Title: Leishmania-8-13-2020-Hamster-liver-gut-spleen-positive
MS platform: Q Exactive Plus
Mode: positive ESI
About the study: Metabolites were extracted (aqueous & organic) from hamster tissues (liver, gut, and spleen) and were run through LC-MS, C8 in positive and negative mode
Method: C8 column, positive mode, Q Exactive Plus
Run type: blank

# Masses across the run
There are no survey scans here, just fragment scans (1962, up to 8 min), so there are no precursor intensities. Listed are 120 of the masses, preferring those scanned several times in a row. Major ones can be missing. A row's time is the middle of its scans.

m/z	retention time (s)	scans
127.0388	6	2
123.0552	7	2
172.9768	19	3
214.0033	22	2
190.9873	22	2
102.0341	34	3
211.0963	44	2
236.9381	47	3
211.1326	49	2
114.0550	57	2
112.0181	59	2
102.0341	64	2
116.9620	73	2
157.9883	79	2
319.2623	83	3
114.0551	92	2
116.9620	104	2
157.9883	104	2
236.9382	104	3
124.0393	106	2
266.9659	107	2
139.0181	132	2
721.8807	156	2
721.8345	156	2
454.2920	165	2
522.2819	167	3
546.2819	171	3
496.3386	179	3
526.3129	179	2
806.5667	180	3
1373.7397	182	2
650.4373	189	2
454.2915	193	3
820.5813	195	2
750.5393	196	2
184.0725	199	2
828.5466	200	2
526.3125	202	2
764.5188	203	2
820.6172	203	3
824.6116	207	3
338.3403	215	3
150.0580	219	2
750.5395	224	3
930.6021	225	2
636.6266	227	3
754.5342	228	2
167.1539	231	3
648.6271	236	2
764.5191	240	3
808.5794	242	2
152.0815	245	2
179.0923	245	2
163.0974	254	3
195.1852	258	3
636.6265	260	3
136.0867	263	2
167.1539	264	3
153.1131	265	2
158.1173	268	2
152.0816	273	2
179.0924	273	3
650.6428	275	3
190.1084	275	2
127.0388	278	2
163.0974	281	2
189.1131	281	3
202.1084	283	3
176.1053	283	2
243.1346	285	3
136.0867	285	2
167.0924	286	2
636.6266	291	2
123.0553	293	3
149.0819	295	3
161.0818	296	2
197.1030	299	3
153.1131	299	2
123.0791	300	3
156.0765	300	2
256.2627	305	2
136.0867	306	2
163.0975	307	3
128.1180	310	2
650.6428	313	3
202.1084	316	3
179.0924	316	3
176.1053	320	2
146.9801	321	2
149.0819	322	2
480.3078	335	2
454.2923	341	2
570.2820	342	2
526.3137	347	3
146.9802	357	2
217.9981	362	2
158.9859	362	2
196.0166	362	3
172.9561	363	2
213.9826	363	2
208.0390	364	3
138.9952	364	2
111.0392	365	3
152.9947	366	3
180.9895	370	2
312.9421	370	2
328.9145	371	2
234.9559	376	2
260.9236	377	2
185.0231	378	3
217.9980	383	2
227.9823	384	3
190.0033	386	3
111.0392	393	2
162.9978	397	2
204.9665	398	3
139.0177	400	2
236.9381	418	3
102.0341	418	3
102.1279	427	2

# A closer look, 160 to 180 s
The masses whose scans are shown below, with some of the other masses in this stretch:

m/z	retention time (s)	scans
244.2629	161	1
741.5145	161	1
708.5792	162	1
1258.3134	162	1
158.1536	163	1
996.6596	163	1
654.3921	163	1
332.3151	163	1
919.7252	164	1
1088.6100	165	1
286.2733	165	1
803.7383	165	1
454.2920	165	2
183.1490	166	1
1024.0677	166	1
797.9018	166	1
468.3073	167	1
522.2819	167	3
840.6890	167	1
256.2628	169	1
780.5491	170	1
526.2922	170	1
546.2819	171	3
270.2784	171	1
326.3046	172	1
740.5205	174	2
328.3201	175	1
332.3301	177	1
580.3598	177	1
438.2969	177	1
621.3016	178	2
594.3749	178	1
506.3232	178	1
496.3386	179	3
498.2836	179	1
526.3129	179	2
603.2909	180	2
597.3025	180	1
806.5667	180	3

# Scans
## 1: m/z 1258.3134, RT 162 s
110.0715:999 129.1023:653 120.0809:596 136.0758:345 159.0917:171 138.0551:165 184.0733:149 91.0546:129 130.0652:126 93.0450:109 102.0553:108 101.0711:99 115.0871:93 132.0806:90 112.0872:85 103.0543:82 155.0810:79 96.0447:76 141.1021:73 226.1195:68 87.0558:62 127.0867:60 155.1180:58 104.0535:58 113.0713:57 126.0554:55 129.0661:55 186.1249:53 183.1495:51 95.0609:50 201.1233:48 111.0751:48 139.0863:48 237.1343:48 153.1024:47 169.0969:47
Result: Low-mass fragments fit 159.0917 C10H11N2+, 132.0806 C9H10N+, 130.0652 C9H8N+, 129.0661 C5H9N2O2+, 126.0554 C6H8NO2+, 120.0809 C8H10N+, 115.0871 C5H11N2O+, 113.0713 C5H9N2O+, 112.0872 C5H10N3+, 110.0715 C5H8N3+, 103.0543 C8H7+, 102.0553 C4H8NO2+, 101.0711 C4H9N2O+, 96.0447 C5H6NO+, 95.0609 C5H7N2+, 93.0450 C5H5N2+, 91.0546 C7H7+, 87.0558 C3H7N2O+. No confident formula. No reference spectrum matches.

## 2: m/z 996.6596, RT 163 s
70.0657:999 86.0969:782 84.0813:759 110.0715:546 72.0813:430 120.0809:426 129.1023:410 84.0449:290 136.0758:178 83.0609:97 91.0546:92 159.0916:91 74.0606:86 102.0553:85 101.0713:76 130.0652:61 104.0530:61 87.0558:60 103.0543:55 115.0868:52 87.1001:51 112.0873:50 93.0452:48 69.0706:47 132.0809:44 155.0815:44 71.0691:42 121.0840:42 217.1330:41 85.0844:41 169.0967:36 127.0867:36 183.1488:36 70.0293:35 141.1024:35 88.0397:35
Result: Low-mass fragments fit 159.0916 C10H11N2+, 130.0652 C9H8N+, 120.0809 C8H10N+, 115.0868 C5H11N2O+, 110.0715 C5H8N3+, 103.0543 C8H7+, 102.0553 C4H8NO2+, 101.0713 C4H9N2O+, 91.0546 C7H7+, 87.0558 C3H7N2O+, 86.0969 C5H12N+, 84.0813 C5H10N+, 84.0449 C4H6NO+, 83.0609 C4H7N2+, 74.0606 C3H8NO+, 72.0813 C4H10N+, 70.0657 C4H8N+. No confident formula. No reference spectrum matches.

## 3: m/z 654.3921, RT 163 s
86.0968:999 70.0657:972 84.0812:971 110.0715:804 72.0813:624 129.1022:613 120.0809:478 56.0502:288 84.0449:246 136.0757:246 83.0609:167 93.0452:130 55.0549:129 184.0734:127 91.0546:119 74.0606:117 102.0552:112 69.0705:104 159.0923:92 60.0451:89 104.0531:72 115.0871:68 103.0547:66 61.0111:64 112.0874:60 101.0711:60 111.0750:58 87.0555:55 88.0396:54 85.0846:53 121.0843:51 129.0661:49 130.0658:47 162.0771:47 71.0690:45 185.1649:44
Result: Low-mass fragments fit 159.0923 C10H11N2+, 120.0809 C8H10N+, 115.0871 C5H11N2O+, 110.0715 C5H8N3+, 103.0547 C8H7+, 102.0552 C4H8NO2+, 101.0711 C4H9N2O+, 93.0452 C5H5N2+, 91.0546 C7H7+, 88.0396 C3H6NO2+, 87.0555 C3H7N2O+, 86.0968 C5H12N+, 84.0812 C5H10N+, 84.0449 C4H6NO+, 83.0609 C4H7N2+, 74.0606 C3H8NO+, 72.0813 C4H10N+, 70.0657 C4H8N+, 69.0705 C5H9+, 60.0451 C2H6NO+, 56.0502 C3H6N+, 55.0549 C4H7+. No confident formula. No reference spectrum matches.

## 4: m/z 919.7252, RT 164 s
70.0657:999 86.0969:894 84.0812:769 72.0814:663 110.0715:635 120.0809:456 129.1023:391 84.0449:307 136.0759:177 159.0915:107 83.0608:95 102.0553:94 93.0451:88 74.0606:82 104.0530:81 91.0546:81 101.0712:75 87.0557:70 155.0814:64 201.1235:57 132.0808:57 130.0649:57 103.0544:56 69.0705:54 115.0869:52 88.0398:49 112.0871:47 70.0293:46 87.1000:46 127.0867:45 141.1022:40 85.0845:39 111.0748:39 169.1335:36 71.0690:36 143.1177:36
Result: Low-mass fragments fit 159.0915 C10H11N2+, 132.0808 C9H10N+, 130.0649 C9H8N+, 120.0809 C8H10N+, 115.0869 C5H11N2O+, 110.0715 C5H8N3+, 103.0544 C8H7+, 102.0553 C4H8NO2+, 101.0712 C4H9N2O+, 93.0451 C5H5N2+, 91.0546 C7H7+, 87.0557 C3H7N2O+, 86.0969 C5H12N+, 84.0812 C5H10N+, 84.0449 C4H6NO+, 83.0608 C4H7N2+, 74.0606 C3H8NO+, 72.0814 C4H10N+, 70.0657 C4H8N+, 69.0705 C5H9+. No confident formula. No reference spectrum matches.

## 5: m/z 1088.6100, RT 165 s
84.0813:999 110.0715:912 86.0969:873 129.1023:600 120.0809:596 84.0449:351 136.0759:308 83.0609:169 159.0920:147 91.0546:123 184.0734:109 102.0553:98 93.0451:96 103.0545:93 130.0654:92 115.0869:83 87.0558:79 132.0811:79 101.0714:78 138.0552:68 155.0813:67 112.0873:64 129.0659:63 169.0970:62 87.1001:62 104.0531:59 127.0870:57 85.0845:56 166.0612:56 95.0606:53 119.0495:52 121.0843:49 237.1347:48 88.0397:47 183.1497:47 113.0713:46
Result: Low-mass fragments fit 159.0920 C10H11N2+, 132.0811 C9H10N+, 130.0654 C9H8N+, 129.0659 C5H9N2O2+, 127.0870 C6H11N2O+, 120.0809 C8H10N+, 115.0869 C5H11N2O+, 110.0715 C5H8N3+, 103.0545 C8H7+, 102.0553 C4H8NO2+, 101.0714 C4H9N2O+, 95.0606 C5H7N2+, 93.0451 C5H5N2+, 91.0546 C7H7+, 87.0558 C3H7N2O+, 86.0969 C5H12N+, 84.0813 C5H10N+, 84.0449 C4H6NO+, 83.0609 C4H7N2+. No confident formula. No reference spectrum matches.

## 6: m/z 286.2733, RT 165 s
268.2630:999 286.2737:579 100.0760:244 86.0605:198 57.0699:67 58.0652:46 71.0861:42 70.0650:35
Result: Likely formula C17H35NO2 ([M+H]+, ion C17H36NO2+).
Fragment ions:
  286.2737 precursor
  268.2630 C17H34NO+ loss of H2O
  100.0760 C5H10NO+
  86.0605 C4H8NO+
  71.0861 C5H11+
  58.0652 C3H8N+
  57.0699 C4H9+

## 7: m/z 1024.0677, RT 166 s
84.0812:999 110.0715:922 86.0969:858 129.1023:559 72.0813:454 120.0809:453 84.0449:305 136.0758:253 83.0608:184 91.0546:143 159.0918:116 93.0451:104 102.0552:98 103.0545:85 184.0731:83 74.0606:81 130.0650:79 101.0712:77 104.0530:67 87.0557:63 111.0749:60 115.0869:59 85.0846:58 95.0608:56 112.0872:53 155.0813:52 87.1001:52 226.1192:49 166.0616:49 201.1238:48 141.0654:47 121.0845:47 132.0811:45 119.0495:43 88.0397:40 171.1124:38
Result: Low-mass fragments fit 159.0918 C10H11N2+, 130.0650 C9H8N+, 120.0809 C8H10N+, 115.0869 C5H11N2O+, 112.0872 C5H10N3+, 110.0715 C5H8N3+, 103.0545 C8H7+, 102.0552 C4H8NO2+, 101.0712 C4H9N2O+, 95.0608 C5H7N2+, 93.0451 C5H5N2+, 91.0546 C7H7+, 87.0557 C3H7N2O+, 86.0969 C5H12N+, 84.0812 C5H10N+, 84.0449 C4H6NO+, 83.0608 C4H7N2+, 74.0606 C3H8NO+, 72.0813 C4H10N+. No confident formula. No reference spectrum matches.

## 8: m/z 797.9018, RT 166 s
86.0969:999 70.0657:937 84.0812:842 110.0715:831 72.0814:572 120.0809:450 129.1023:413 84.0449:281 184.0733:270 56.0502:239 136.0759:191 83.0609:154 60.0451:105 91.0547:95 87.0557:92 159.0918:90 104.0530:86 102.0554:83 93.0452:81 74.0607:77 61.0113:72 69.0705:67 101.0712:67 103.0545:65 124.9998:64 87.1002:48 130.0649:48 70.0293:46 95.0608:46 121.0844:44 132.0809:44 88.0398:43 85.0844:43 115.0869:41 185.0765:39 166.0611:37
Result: Low-mass fragments fit 159.0918 C10H11N2+, 120.0809 C8H10N+, 110.0715 C5H8N3+, 103.0545 C8H7+, 102.0554 C4H8NO2+, 101.0712 C4H9N2O+, 93.0452 C5H5N2+, 91.0547 C7H7+, 87.0557 C3H7N2O+, 86.0969 C5H12N+, 84.0812 C5H10N+, 84.0449 C4H6NO+, 83.0609 C4H7N2+, 74.0607 C3H8NO+, 72.0814 C4H10N+, 70.0657 C4H8N+, 69.0705 C5H9+, 60.0451 C2H6NO+, 56.0502 C3H6N+. No confident formula. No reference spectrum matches.

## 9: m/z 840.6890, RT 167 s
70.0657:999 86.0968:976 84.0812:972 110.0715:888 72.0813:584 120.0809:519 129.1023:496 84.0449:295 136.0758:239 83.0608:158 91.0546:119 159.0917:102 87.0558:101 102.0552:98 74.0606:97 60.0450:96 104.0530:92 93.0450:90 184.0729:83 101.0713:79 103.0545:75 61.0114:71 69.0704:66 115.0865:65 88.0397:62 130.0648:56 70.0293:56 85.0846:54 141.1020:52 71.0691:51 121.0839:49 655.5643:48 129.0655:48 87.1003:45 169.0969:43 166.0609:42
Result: Low-mass fragments fit 159.0917 C10H11N2+, 130.0648 C9H8N+, 120.0809 C8H10N+, 115.0865 C5H11N2O+, 110.0715 C5H8N3+, 103.0545 C8H7+, 102.0552 C4H8NO2+, 101.0713 C4H9N2O+, 93.0450 C5H5N2+, 91.0546 C7H7+, 88.0397 C3H6NO2+, 87.0558 C3H7N2O+, 86.0968 C5H12N+, 84.0812 C5H10N+, 84.0449 C4H6NO+, 83.0608 C4H7N2+, 74.0606 C3H8NO+, 72.0813 C4H10N+, 70.0657 C4H8N+, 70.0293 C3H4NO+, 69.0704 C5H9+, 60.0450 C2H6NO+. No confident formula. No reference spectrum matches.

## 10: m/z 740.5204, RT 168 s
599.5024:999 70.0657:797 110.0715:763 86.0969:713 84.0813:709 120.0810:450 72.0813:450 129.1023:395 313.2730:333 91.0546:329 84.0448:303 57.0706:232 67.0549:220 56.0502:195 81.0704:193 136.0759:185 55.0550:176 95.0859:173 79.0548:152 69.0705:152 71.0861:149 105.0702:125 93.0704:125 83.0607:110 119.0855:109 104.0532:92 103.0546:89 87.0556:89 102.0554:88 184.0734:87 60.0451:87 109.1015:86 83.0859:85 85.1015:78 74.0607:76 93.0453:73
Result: Best ion formula, uncertain: C41H75NO8P+.
Fragment ions:
  599.5024 C39H67O4+
  313.2730 C19H37O3+
  184.0734 C5H15NO4P+
  136.0759 C8H10NO+
  120.0810 C8H10N+
  119.0855 C9H11+
  109.1015 C8H13+
  105.0702 C8H9+
  103.0546 C8H7+
  102.0554 C4H8NO2+
  95.0859 C7H11+
  93.0704 C7H9+
  91.0546 C7H7+
  86.0969 C5H12N+
  85.1015 C6H13+
  84.0813 C5H10N+
  84.0448 C4H6NO+
  83.0859 C6H11+
  81.0704 C6H9+
  79.0548 C6H7+
  74.0607 C3H8NO+
  72.0813 C4H10N+
  71.0861 C5H11+
  70.0657 C4H8N+
  69.0705 C5H9+
  67.0549 C5H7+
  60.0451 C2H6NO+
  57.0706 C4H9+
  56.0502 C3H6N+
  55.0550 C4H7+

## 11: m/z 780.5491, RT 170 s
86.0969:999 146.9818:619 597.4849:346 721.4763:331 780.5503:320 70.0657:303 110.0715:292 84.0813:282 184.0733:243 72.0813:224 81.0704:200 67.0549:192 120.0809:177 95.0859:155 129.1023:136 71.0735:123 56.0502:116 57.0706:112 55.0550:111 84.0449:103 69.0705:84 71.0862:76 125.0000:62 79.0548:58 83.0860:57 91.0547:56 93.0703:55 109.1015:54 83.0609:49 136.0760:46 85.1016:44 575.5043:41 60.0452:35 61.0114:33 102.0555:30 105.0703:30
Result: Likely formula C42H80NO8P ([M+Na]+, ion C42H80NNaO8P+). Class: Glycerophospholipids.
Fragment ions:
  780.5503 precursor
  721.4763 C39H71NaO8P+ loss of C3H9N
  146.9818 C2H5NaO4P+
  136.0760 C8H10NO+
  120.0809 C8H10N+
  109.1015 C8H13+
  95.0859 C7H11+
  93.0703 C7H9+
  91.0547 C7H7+
  86.0969 C5H12N+
  85.1016 C6H13+
  84.0813 C5H10N+
  84.0449 C4H6NO+
  83.0860 C6H11+
  81.0704 C6H9+
  79.0548 C6H7+
  72.0813 C4H10N+
  71.0862 C5H11+
  70.0657 C4H8N+
  69.0705 C5H9+
  67.0549 C5H7+
  57.0706 C4H9+
  56.0502 C3H6N+
  55.0550 C4H7+

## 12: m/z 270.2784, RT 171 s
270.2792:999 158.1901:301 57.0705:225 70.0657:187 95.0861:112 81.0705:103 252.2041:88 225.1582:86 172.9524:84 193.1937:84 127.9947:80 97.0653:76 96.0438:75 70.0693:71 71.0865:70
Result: Ion formula C17H36NO+; adduct and structure open.
Fragment ions:
  270.2792 precursor
  158.1901 C10H24N+
  97.0653 C6H9O+
  95.0861 C7H11+
  81.0705 C6H9+
  71.0865 C5H11+
  70.0657 C4H8N+
  57.0705 C4H9+

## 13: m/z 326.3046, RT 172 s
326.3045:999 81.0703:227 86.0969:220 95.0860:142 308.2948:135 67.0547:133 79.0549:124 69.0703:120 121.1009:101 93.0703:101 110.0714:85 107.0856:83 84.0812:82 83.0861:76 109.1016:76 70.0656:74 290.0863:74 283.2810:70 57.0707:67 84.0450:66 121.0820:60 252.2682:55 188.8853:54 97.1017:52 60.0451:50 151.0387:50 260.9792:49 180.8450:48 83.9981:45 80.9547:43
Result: Ion formula C20H40NO2+; adduct and structure open.
Fragment ions:
  326.3045 precursor
  308.2948 C20H38NO+ loss of H2O
  252.2682 C17H34N+ loss of C3H6O2
  121.1009 C9H13+
  109.1016 C8H13+
  107.0856 C8H11+
  97.1017 C7H13+
  95.0860 C7H11+
  93.0703 C7H9+
  86.0969 C5H12N+
  84.0812 C5H10N+
  84.0450 C4H6NO+
  83.0861 C6H11+
  81.0703 C6H9+
  79.0549 C6H7+
  70.0656 C4H8N+
  69.0703 C5H9+
  67.0547 C5H7+
  60.0451 C2H6NO+
  57.0707 C4H9+

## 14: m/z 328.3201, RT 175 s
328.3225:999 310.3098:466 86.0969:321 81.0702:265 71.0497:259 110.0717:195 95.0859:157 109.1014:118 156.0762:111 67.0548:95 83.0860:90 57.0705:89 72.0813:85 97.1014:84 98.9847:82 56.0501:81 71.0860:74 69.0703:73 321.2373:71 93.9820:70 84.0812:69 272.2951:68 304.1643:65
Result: Ion formula C20H42NO2+; adduct and structure open.
Ranked candidates for C20H41NO2 [M+H]+:
  6-(13-hydroxytetradecyl)-2-methylpiperidin-3-ol, CC(O)CCCCCCCCCCCCC1CCC(O)C(C)N1, p=0.20
  something else, p=0.80
Fragment ions:
  328.3225 precursor
  310.3098 C20H40NO+ loss of H2O
  272.2951 C17H38NO+ loss of C3H4O
  109.1014 C8H13+
  97.1014 C7H13+
  95.0859 C7H11+
  86.0969 C5H12N+
  84.0812 C5H10N+
  83.0860 C6H11+
  81.0702 C6H9+
  72.0813 C4H10N+
  71.0860 C5H11+
  71.0497 C4H7O+
  69.0703 C5H9+
  67.0548 C5H7+
  57.0705 C4H9+
  56.0501 C3H6N+

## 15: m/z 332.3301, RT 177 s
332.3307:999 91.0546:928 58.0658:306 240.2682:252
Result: Ion formula C23H42N+; adduct and structure open. Class: Benzene and substituted derivatives.
Fragment ions:
  332.3307 precursor
  240.2682 C16H34N+ loss of C7H8
  91.0546 C7H7+
  58.0658 C3H8N+

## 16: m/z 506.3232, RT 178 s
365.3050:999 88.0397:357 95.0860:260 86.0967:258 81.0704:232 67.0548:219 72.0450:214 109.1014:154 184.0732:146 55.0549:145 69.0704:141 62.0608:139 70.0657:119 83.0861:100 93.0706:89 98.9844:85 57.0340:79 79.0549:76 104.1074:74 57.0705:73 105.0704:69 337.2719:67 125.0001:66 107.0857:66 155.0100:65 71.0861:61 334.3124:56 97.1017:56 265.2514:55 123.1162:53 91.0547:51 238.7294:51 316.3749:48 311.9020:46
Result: Ion formula C25H49NO7P+; adduct and structure open. Class: Glycerophospholipids.
Fragment ions:
  365.3050 C23H41O3+
  334.3124 C22H40NO+
  184.0732 C5H15NO4P+
  155.0100 C3H8O5P+
  125.0001 C2H6O4P+
  123.1162 C9H15+
  109.1014 C8H13+
  107.0857 C8H11+
  105.0704 C8H9+
  104.1074 C5H14NO+
  98.9844 H4O4P+
  97.1017 C7H13+
  95.0860 C7H11+
  93.0706 C7H9+
  91.0547 C7H7+
  88.0397 C3H6NO2+
  86.0967 C5H12N+
  83.0861 C6H11+
  81.0704 C6H9+
  79.0549 C6H7+
  72.0450 C3H6NO+
  71.0861 C5H11+
  70.0657 C4H8N+
  69.0704 C5H9+
  67.0548 C5H7+
  62.0608 C2H8NO+
  57.0705 C4H9+
  57.0340 C3H5O+
  55.0549 C4H7+

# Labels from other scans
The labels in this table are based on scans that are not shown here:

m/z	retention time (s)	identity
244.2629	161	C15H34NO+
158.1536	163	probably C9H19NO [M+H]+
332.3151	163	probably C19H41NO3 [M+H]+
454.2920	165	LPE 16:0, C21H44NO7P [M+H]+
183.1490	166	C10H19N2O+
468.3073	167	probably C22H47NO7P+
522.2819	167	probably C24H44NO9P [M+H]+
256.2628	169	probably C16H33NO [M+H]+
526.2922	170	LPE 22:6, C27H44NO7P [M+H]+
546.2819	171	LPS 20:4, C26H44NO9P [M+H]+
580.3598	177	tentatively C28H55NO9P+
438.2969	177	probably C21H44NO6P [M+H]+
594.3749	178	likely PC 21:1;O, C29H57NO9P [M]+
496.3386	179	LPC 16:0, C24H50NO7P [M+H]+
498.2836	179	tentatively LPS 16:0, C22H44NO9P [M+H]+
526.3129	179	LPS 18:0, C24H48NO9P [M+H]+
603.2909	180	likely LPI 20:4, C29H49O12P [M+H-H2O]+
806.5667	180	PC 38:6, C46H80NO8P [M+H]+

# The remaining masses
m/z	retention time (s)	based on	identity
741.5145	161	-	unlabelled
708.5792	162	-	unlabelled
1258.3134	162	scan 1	unlabelled
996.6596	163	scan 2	unlabelled
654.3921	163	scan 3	unlabelled
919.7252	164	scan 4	unlabelled
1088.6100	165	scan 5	unlabelled
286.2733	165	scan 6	probably C17H35NO2 [M+H]+
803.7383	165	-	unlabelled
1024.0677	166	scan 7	unlabelled
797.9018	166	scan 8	unlabelled
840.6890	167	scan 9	unlabelled
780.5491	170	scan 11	probably C42H80NO8P [M+Na]+
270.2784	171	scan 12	C17H36NO+
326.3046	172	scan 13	C20H40NO2+
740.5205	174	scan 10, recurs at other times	tentatively C41H75NO8P+ (perhaps background, or a peak's tail)
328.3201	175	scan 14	C20H42NO2+
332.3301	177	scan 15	C23H42N+
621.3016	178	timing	probably [M+H]+ of the molecule that gives 603.2909 (likely LPI 20:4)
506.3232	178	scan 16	C25H49NO7P+
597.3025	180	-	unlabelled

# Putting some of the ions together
- At 180 s, 2 masses probably come from one molecule, likely LPI 20:4 (C29H49O12P): 603.2909 [M+H-H2O]+ and 621.3016 [M+H]+.